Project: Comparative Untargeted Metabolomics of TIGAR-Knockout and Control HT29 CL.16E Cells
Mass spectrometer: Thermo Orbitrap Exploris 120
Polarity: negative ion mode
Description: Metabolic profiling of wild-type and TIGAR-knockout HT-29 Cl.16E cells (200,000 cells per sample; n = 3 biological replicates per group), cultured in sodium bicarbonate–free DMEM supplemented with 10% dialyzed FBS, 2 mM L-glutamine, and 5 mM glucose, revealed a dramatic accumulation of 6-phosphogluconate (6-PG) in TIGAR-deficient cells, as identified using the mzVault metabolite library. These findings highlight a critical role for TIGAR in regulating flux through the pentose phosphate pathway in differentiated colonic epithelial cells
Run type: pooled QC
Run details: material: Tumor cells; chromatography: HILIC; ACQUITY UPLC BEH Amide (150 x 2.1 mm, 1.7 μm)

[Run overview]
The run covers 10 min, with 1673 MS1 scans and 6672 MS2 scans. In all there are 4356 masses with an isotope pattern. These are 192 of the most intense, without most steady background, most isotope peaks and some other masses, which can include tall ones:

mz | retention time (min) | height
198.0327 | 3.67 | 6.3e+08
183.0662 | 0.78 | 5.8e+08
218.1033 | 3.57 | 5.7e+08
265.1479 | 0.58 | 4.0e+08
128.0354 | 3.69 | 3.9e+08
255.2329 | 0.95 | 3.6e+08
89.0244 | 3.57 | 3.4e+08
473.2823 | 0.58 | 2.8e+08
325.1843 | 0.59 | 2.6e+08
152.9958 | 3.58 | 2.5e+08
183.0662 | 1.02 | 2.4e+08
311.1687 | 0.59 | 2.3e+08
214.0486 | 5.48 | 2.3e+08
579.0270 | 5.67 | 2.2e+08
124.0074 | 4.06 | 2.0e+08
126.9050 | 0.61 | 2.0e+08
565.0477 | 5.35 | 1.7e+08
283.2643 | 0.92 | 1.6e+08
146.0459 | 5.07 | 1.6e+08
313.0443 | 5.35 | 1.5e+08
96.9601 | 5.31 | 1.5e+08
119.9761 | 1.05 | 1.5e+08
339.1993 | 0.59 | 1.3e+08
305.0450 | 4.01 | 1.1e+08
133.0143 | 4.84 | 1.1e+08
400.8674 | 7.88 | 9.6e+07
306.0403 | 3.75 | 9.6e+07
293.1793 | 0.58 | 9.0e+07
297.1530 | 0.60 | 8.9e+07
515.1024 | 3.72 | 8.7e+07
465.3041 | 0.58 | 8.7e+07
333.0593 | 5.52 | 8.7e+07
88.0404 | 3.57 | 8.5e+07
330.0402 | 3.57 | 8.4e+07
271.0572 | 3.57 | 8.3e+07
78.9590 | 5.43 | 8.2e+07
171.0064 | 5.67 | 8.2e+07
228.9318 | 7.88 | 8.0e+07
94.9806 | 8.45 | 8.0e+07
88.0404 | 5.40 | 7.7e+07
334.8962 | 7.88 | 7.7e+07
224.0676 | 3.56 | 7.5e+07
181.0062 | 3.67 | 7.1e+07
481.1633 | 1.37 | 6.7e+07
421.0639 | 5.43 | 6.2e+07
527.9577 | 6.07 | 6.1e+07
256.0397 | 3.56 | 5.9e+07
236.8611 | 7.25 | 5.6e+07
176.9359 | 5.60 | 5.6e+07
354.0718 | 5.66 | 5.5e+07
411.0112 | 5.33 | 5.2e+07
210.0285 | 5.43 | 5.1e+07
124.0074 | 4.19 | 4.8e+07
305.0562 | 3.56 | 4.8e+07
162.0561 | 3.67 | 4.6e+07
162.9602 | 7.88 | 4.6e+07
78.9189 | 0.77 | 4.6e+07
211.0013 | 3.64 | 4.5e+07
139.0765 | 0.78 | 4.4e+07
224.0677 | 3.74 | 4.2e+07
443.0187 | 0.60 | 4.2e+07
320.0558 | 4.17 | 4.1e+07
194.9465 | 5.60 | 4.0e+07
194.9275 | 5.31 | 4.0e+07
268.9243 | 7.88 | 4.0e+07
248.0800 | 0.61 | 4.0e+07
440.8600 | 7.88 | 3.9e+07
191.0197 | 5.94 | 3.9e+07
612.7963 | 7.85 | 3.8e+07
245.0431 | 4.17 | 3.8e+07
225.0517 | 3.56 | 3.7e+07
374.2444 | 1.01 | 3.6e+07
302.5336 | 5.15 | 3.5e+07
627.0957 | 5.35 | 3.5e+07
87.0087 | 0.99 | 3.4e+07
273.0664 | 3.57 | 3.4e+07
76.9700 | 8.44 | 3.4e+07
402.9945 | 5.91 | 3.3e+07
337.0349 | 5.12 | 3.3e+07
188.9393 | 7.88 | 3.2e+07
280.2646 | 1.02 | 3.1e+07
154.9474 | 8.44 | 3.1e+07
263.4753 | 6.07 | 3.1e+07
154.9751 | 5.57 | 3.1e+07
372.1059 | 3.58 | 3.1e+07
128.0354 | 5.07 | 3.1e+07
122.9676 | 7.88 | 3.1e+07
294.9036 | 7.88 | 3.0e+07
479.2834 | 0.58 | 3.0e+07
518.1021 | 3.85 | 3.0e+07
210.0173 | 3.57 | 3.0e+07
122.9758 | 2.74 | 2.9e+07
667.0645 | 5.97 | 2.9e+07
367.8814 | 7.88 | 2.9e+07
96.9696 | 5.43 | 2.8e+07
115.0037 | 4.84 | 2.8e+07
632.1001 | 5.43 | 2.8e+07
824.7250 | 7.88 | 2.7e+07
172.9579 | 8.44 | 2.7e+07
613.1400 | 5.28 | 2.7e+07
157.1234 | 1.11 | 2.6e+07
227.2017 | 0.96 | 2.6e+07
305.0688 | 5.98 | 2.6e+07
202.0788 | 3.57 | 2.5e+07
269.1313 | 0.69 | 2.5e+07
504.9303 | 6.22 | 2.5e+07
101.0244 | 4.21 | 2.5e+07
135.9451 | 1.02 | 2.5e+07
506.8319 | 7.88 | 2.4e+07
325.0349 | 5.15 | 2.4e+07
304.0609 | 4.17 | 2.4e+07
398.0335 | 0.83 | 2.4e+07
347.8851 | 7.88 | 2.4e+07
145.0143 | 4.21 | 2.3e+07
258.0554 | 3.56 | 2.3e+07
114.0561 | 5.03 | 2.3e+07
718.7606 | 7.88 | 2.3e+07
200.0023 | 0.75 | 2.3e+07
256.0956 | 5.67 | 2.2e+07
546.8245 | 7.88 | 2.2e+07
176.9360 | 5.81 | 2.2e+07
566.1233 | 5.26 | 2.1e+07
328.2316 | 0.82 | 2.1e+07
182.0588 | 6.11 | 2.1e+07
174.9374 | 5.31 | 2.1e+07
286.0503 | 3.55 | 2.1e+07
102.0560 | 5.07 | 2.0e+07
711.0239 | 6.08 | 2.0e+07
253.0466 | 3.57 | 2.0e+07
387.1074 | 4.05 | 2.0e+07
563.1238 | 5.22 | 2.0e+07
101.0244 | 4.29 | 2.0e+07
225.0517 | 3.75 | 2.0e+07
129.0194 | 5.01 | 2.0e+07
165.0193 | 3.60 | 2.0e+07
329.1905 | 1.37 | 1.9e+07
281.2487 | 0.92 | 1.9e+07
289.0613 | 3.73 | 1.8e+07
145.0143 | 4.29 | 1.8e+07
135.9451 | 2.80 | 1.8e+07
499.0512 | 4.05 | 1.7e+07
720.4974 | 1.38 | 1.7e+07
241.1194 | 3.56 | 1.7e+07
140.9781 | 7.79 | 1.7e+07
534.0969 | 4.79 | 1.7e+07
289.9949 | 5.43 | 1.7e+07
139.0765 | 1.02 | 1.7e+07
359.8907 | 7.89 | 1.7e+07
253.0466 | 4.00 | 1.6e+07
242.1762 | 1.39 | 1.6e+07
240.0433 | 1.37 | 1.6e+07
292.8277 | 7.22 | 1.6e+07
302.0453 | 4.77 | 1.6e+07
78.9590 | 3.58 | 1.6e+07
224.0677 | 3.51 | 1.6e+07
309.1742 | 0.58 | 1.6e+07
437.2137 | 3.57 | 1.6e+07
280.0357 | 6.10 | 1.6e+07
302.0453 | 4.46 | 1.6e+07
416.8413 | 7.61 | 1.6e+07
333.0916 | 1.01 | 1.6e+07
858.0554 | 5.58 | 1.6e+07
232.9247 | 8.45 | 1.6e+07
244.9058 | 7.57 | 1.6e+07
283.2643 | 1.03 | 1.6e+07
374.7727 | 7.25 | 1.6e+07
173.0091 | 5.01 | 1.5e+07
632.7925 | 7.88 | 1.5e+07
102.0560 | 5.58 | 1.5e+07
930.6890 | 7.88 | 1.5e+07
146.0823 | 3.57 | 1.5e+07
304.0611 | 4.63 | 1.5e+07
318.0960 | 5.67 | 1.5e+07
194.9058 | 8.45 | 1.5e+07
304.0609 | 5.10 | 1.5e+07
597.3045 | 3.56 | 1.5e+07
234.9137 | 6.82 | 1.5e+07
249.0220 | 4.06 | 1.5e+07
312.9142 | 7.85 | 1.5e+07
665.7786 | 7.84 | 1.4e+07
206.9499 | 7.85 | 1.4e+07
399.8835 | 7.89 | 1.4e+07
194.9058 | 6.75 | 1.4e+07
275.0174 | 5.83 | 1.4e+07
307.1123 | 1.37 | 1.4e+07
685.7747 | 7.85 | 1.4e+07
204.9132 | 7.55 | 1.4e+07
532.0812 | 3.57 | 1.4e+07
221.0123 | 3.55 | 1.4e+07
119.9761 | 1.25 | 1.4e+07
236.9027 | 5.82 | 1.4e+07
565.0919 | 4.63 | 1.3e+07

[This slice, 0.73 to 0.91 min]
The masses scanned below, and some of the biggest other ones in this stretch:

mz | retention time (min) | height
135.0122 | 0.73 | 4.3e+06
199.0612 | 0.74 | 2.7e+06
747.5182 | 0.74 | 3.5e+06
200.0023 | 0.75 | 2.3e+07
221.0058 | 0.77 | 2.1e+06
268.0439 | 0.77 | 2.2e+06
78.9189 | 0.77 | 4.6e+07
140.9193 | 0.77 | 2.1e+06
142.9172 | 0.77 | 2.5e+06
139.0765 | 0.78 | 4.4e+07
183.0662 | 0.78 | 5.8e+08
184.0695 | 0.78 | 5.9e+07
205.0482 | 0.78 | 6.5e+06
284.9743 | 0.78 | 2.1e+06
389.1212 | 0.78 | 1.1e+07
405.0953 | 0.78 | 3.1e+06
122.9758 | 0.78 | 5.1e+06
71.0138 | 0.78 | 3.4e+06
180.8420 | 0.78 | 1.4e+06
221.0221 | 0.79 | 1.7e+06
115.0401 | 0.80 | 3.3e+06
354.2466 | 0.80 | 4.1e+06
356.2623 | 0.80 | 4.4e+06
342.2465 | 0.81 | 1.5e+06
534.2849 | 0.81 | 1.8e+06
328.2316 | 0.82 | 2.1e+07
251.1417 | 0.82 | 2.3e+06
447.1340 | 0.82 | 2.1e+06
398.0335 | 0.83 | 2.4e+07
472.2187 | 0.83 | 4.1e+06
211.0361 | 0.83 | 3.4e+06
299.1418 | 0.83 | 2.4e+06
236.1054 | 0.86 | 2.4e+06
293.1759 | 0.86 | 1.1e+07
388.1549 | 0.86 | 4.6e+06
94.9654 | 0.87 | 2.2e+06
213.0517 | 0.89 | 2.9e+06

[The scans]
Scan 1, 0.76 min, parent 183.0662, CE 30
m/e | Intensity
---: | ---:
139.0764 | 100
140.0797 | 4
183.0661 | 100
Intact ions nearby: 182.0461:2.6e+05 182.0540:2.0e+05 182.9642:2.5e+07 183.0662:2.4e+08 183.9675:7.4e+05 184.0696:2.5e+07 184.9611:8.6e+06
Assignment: C9H11O4-; most likely C9H12O4 as [M-H]-. No structure assigned. Estimated probability 0.94.
Peaks: 183.0661 C9H11O4- precursor | 139.0764 C8H11O2- loss of CO2

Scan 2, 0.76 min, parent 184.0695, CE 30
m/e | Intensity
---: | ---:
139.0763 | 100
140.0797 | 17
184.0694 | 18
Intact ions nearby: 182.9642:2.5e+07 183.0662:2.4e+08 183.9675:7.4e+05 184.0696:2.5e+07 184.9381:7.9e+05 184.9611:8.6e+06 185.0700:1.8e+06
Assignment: C9H11O4-; most likely C9H12O4 as [M-H]-. No structure assigned. The selected precursor is its M+1 isotope peak. Estimated probability 0.92.

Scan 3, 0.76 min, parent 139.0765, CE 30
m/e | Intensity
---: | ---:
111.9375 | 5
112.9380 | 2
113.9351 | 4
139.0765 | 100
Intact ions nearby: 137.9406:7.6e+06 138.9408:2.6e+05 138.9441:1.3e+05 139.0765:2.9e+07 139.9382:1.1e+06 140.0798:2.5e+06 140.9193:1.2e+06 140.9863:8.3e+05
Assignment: Comes out with scan 1, which has this ion among its fragments, so it may be a piece formed before the scan. From this scan alone: Best ion formula, uncertain: C8H11O2-.

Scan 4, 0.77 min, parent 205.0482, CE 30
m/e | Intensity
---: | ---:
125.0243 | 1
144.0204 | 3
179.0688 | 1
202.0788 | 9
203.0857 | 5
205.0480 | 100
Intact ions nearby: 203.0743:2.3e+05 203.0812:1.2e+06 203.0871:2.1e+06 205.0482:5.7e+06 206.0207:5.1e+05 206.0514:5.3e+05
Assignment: Comes out with scan 1, and together they fit one molecule, C9H12O4, as [M-H]- there and [M+Na-2H]- here. The ion is then C9H10NaO4-.

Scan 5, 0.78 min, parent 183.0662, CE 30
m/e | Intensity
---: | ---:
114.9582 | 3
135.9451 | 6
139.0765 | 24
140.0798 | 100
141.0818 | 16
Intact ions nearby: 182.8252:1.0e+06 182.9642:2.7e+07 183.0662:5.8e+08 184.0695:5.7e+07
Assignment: C9H11O4-; most likely C9H12O4 as [M-H]-. No structure assigned. Much of the strong signal is not assigned to this ion.

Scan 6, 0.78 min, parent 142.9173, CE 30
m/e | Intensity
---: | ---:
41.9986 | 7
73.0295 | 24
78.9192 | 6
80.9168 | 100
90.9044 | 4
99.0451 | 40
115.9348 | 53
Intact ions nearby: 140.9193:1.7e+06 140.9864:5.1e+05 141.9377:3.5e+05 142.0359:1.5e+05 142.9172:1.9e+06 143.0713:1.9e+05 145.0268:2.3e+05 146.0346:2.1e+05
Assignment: Not annotated.

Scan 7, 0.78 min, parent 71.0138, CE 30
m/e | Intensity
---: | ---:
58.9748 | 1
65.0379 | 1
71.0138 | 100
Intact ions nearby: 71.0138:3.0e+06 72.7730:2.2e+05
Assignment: Composition C3H3O2-; not identified further. This scan alone may not settle the call.

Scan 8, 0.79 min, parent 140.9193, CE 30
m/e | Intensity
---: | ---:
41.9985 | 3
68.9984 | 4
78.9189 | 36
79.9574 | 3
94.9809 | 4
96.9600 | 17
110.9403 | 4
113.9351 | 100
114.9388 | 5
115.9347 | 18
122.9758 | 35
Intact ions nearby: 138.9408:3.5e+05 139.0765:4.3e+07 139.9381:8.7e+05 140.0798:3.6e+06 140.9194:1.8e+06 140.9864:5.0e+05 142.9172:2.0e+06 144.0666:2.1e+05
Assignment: Reads as inorganic or metal-containing ion. Estimated probability 0.80.

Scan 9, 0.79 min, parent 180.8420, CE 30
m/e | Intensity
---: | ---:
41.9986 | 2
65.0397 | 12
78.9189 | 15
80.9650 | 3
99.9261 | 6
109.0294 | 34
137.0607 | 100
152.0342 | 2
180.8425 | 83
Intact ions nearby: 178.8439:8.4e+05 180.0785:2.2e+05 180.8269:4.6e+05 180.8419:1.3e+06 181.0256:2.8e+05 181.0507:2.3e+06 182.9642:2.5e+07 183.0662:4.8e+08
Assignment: No confident match or formula. The spectrum may be mixed.

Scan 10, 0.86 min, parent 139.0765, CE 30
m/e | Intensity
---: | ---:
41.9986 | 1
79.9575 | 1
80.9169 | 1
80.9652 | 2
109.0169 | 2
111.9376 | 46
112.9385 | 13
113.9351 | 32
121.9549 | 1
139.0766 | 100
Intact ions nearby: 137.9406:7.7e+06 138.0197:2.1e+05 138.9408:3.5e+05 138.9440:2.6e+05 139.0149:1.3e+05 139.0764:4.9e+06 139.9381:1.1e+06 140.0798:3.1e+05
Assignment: Elutes with scan 1, which has this ion among its fragments, so it may be a piece broken off in the ion source. Without that clue: Best ion formula, uncertain: C8H11O2-.

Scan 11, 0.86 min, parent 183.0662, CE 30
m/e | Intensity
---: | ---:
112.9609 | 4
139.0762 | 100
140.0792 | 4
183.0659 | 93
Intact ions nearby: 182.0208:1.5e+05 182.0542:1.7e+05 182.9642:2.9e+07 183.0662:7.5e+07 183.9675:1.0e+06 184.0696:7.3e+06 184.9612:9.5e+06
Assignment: C9H11O4-; most likely C9H12O4 as [M-H]-. No structure assigned. Estimated probability 0.99.
Peaks: 183.0659 C9H11O4- precursor | 139.0762 C8H11O2- loss of CO2

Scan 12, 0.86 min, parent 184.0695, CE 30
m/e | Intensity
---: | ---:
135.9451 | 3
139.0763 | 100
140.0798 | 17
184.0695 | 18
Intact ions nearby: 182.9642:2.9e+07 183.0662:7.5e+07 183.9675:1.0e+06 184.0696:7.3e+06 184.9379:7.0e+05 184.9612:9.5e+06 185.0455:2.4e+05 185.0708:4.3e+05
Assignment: C9H11O4-; most likely C9H12O4 as [M-H]-. No structure assigned. The selected precursor is its M+1 isotope peak. Estimated probability 0.92.

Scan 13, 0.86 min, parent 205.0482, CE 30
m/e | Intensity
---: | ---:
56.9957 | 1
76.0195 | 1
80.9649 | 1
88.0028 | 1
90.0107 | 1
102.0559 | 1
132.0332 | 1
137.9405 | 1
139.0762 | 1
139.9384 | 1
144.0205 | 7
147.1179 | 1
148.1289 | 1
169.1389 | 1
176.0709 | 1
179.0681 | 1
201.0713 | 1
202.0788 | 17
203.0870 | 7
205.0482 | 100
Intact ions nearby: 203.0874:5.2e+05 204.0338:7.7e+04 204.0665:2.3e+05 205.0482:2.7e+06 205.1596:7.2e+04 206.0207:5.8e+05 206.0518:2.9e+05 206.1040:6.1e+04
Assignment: Appears at about the same time as scan 1, and the two masses fit one molecule, C9H12O4, as [M-H]- there and [M+Na-2H]- here. So this ion is probably C9H10NaO4-.

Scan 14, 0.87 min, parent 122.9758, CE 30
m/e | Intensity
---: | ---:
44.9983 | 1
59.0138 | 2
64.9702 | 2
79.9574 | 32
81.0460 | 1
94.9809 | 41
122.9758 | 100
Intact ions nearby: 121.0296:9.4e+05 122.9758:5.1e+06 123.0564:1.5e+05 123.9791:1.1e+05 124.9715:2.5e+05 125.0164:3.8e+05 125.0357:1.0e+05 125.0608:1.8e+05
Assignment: Composition C2H3O4S-; not identified further. Estimated probability 1.00. Class: Organic sulfonic acids and derivatives.
Peaks: 122.9758 C2H3O4S- precursor | 94.9809 CH3O3S- loss of CO | 64.9702 HO2S- loss of C2H2O2 | 59.0138 C2H3O2- loss of O2S

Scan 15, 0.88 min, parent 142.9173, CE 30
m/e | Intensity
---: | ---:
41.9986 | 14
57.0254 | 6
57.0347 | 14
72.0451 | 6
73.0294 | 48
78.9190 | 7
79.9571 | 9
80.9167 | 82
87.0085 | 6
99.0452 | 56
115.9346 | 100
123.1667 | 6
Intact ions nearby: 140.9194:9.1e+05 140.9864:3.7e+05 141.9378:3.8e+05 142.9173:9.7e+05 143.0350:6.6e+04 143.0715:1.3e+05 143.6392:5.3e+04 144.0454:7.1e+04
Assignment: No annotation.

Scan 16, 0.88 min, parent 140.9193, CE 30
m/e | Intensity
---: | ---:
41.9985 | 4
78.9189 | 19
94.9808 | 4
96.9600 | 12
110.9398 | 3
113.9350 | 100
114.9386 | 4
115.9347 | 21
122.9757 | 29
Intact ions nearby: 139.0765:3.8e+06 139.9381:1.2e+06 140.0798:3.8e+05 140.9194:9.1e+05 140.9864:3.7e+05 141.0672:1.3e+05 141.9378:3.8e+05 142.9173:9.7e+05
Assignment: Reads as inorganic or metal-containing ion. Estimated probability 0.80.

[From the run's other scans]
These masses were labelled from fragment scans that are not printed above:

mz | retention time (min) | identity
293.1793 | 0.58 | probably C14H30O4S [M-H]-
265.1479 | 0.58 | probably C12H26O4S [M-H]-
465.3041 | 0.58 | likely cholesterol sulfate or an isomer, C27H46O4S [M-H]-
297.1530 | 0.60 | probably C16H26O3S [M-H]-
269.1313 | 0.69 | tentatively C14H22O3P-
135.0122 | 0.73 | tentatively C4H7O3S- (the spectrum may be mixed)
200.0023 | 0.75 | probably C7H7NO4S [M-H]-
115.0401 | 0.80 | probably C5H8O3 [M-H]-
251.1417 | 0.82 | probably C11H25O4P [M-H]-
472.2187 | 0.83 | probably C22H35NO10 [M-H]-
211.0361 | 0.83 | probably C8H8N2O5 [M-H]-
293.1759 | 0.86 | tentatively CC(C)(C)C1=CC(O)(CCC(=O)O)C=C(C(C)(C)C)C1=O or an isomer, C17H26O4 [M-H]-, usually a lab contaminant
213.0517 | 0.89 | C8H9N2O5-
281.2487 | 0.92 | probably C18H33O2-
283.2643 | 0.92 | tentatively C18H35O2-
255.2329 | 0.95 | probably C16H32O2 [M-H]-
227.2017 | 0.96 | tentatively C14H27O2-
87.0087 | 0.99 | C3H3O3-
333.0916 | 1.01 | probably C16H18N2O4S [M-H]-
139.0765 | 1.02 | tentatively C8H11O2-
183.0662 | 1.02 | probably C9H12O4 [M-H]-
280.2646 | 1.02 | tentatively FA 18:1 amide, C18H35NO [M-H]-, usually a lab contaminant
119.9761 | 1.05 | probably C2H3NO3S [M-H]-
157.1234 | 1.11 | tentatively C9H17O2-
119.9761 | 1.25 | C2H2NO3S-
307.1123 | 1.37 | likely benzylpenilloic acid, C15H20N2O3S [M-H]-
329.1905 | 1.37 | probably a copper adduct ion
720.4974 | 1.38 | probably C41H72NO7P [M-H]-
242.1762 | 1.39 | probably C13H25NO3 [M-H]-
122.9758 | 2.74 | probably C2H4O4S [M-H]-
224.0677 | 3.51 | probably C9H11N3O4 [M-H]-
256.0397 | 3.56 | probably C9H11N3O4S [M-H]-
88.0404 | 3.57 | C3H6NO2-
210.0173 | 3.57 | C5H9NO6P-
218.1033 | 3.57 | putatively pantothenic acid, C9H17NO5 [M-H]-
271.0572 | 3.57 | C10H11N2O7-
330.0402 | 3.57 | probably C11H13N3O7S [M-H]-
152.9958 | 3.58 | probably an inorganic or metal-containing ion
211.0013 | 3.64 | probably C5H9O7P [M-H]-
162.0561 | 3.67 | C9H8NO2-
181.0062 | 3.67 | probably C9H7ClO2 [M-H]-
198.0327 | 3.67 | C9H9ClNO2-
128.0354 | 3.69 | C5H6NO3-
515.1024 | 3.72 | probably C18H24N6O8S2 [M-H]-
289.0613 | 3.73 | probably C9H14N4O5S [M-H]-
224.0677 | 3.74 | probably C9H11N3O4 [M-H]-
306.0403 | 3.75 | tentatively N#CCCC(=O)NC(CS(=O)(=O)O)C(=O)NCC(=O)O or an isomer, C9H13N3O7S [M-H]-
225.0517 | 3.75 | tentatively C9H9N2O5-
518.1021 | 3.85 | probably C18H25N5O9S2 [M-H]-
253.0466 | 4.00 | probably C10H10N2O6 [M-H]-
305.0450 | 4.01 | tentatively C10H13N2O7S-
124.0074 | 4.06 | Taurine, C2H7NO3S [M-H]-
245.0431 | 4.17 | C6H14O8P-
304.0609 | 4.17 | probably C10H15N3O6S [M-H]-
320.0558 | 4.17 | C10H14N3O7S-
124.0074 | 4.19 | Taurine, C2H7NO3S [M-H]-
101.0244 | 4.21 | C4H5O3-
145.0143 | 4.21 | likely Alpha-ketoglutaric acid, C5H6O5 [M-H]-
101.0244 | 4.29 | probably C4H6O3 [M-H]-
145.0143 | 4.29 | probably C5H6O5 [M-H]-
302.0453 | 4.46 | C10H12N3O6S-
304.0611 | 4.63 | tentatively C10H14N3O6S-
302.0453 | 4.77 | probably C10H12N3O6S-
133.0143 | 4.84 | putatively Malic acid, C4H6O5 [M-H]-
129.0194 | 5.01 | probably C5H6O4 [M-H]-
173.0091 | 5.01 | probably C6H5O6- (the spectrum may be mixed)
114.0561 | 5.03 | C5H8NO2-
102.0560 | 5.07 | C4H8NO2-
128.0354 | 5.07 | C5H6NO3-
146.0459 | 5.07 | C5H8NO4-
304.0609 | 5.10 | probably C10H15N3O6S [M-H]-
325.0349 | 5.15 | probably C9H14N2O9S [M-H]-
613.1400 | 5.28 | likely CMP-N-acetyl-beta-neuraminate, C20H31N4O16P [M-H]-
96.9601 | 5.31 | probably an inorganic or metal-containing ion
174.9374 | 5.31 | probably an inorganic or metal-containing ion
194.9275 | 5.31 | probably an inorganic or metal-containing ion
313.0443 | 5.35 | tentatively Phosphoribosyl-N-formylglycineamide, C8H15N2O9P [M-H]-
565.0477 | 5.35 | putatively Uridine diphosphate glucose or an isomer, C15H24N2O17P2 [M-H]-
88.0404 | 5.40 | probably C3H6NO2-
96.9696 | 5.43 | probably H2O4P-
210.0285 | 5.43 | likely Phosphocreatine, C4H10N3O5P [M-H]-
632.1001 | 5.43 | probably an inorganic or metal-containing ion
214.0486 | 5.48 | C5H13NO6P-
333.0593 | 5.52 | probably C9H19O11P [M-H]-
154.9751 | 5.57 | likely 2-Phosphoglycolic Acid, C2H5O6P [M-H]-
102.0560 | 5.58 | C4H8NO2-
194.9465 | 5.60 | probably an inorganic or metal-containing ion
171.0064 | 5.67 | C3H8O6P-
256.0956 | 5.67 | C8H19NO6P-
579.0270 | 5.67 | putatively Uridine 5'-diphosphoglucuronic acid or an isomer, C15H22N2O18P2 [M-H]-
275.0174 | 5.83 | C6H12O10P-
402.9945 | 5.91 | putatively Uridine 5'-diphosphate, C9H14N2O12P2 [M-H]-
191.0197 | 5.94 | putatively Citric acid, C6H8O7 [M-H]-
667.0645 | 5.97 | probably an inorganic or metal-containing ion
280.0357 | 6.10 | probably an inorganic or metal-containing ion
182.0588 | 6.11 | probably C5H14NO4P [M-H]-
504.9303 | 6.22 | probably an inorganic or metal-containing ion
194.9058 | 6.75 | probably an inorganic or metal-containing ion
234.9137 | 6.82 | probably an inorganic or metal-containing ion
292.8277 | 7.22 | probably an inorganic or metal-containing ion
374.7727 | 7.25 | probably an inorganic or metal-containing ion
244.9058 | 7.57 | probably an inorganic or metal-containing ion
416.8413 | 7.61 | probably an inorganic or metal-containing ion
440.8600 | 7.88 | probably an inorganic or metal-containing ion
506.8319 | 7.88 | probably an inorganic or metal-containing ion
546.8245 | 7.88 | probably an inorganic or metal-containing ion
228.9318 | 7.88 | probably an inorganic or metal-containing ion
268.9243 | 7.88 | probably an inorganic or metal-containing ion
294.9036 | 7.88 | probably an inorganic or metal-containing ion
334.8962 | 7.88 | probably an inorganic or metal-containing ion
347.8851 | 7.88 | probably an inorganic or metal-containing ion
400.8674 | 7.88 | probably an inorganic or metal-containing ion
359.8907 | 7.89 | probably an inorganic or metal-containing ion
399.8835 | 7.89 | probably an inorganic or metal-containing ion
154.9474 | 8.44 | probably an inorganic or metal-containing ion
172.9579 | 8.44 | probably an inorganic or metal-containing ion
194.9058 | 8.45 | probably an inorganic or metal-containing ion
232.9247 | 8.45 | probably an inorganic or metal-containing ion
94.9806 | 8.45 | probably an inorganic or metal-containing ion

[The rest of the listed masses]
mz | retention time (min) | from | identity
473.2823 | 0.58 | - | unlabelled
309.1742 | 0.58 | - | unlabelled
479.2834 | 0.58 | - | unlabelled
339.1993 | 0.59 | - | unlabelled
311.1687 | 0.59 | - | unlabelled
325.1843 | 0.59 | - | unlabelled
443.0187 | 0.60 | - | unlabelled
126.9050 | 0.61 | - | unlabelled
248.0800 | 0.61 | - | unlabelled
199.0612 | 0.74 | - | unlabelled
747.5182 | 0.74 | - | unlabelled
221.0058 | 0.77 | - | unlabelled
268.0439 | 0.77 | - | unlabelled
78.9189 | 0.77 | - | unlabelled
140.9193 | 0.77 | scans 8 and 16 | probably an inorganic or metal-containing ion
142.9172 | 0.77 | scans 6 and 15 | unlabelled
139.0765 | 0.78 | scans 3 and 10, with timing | C8H11O2-, probably an in-source fragment of the molecule that gives 183.0662 (C9H12O4)
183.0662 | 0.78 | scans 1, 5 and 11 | probably C9H12O4 [M-H]-
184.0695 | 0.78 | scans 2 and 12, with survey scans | probably an isotope peak of 183.0662
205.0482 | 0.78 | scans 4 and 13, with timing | probably [M+Na-2H]- of the molecule that gives 183.0662 (C9H12O4)
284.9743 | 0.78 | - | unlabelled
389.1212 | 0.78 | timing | probably [2M+Na-2H]- of the molecule that gives 183.0662 (C9H12O4)
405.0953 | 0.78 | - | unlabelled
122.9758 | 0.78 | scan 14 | C2H3O4S-
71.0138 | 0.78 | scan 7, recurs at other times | probably C3H3O2- (perhaps background, or a peak's tail)
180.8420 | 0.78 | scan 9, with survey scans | probably an isotope peak of 178.8440
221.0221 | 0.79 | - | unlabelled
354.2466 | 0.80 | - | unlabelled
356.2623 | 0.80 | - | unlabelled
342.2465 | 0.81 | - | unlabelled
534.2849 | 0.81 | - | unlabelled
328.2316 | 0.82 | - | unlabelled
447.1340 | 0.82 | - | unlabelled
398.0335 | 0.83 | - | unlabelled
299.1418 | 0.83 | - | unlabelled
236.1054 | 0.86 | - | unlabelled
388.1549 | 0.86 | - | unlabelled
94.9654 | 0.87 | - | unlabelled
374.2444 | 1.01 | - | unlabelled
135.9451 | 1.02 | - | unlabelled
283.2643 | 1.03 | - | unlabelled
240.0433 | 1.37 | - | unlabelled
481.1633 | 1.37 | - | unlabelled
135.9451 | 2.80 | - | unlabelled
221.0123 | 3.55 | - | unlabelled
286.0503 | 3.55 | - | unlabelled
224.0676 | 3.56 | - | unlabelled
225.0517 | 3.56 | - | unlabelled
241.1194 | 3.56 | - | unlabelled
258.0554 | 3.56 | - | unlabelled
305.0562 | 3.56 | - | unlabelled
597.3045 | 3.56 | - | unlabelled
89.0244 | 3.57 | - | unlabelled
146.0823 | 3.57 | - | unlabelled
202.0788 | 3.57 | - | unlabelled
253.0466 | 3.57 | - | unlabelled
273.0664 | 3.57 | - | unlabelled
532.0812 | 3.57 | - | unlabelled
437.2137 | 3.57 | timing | probably [2M-H]- of the molecule that gives 218.1033 (putatively pantothenic acid)
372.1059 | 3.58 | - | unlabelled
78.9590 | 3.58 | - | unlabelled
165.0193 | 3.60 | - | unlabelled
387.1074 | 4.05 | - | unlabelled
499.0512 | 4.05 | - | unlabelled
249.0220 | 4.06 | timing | probably [2M-H]- of the molecule that gives 124.0074 (Taurine)
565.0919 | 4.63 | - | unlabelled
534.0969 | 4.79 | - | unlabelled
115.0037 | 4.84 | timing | probably [M-H-H2O]- of the molecule that gives 133.0143 (putatively Malic acid)
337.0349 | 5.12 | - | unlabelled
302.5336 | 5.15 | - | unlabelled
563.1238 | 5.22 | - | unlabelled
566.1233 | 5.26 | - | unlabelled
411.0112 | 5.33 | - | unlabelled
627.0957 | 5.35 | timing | probably [2M-H]- of the molecule that gives 313.0443 (tentatively Phosphoribosyl-N-formylglycineamide)
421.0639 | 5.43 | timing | probably [2M-H]- of the molecule that gives 210.0285 (likely Phosphocreatine)
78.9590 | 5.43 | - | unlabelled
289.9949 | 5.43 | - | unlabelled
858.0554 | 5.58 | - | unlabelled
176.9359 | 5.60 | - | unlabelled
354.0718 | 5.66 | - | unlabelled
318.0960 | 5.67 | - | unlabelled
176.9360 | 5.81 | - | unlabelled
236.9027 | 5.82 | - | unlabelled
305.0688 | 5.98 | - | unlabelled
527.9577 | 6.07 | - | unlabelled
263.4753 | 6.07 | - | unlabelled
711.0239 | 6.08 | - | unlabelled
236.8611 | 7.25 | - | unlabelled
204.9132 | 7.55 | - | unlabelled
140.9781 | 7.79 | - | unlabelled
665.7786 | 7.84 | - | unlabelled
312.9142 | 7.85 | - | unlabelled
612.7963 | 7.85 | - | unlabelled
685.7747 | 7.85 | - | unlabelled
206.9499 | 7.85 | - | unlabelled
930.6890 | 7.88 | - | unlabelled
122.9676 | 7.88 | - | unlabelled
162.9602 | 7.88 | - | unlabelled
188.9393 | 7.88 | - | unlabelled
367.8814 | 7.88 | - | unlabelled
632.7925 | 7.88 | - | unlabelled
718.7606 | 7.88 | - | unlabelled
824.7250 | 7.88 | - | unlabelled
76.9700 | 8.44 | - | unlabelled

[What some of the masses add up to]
- At 0.78 min, 4 masses probably come from one molecule, C9H12O4: 183.0662 [M-H]-, 205.0482 [M+Na-2H]-, 389.1212 [2M+Na-2H]- and 139.0765 fragment.
- At 3.57 min, 2 masses probably come from one molecule, putatively pantothenic acid (C9H17NO5): 218.1033 [M-H]- and 437.2137 [2M-H]-.
- At 4.06 min, 2 masses probably come from one molecule, Taurine (C2H7NO3S): 124.0074 [M-H]- and 249.0220 [2M-H]-.
- At 4.84 min, 2 masses probably come from one molecule, putatively Malic acid (C4H6O5): 133.0143 [M-H]- and 115.0037 [M-H-H2O]-.
- At 5.35 min, 2 masses probably come from one molecule, tentatively Phosphoribosyl-N-formylglycineamide (C8H15N2O9P): 313.0443 [M-H]- and 627.0957 [2M-H]-.
- At 5.43 min, 2 masses probably come from one molecule, likely Phosphocreatine (C4H10N3O5P): 210.0285 [M-H]- and 421.0639 [2M-H]-.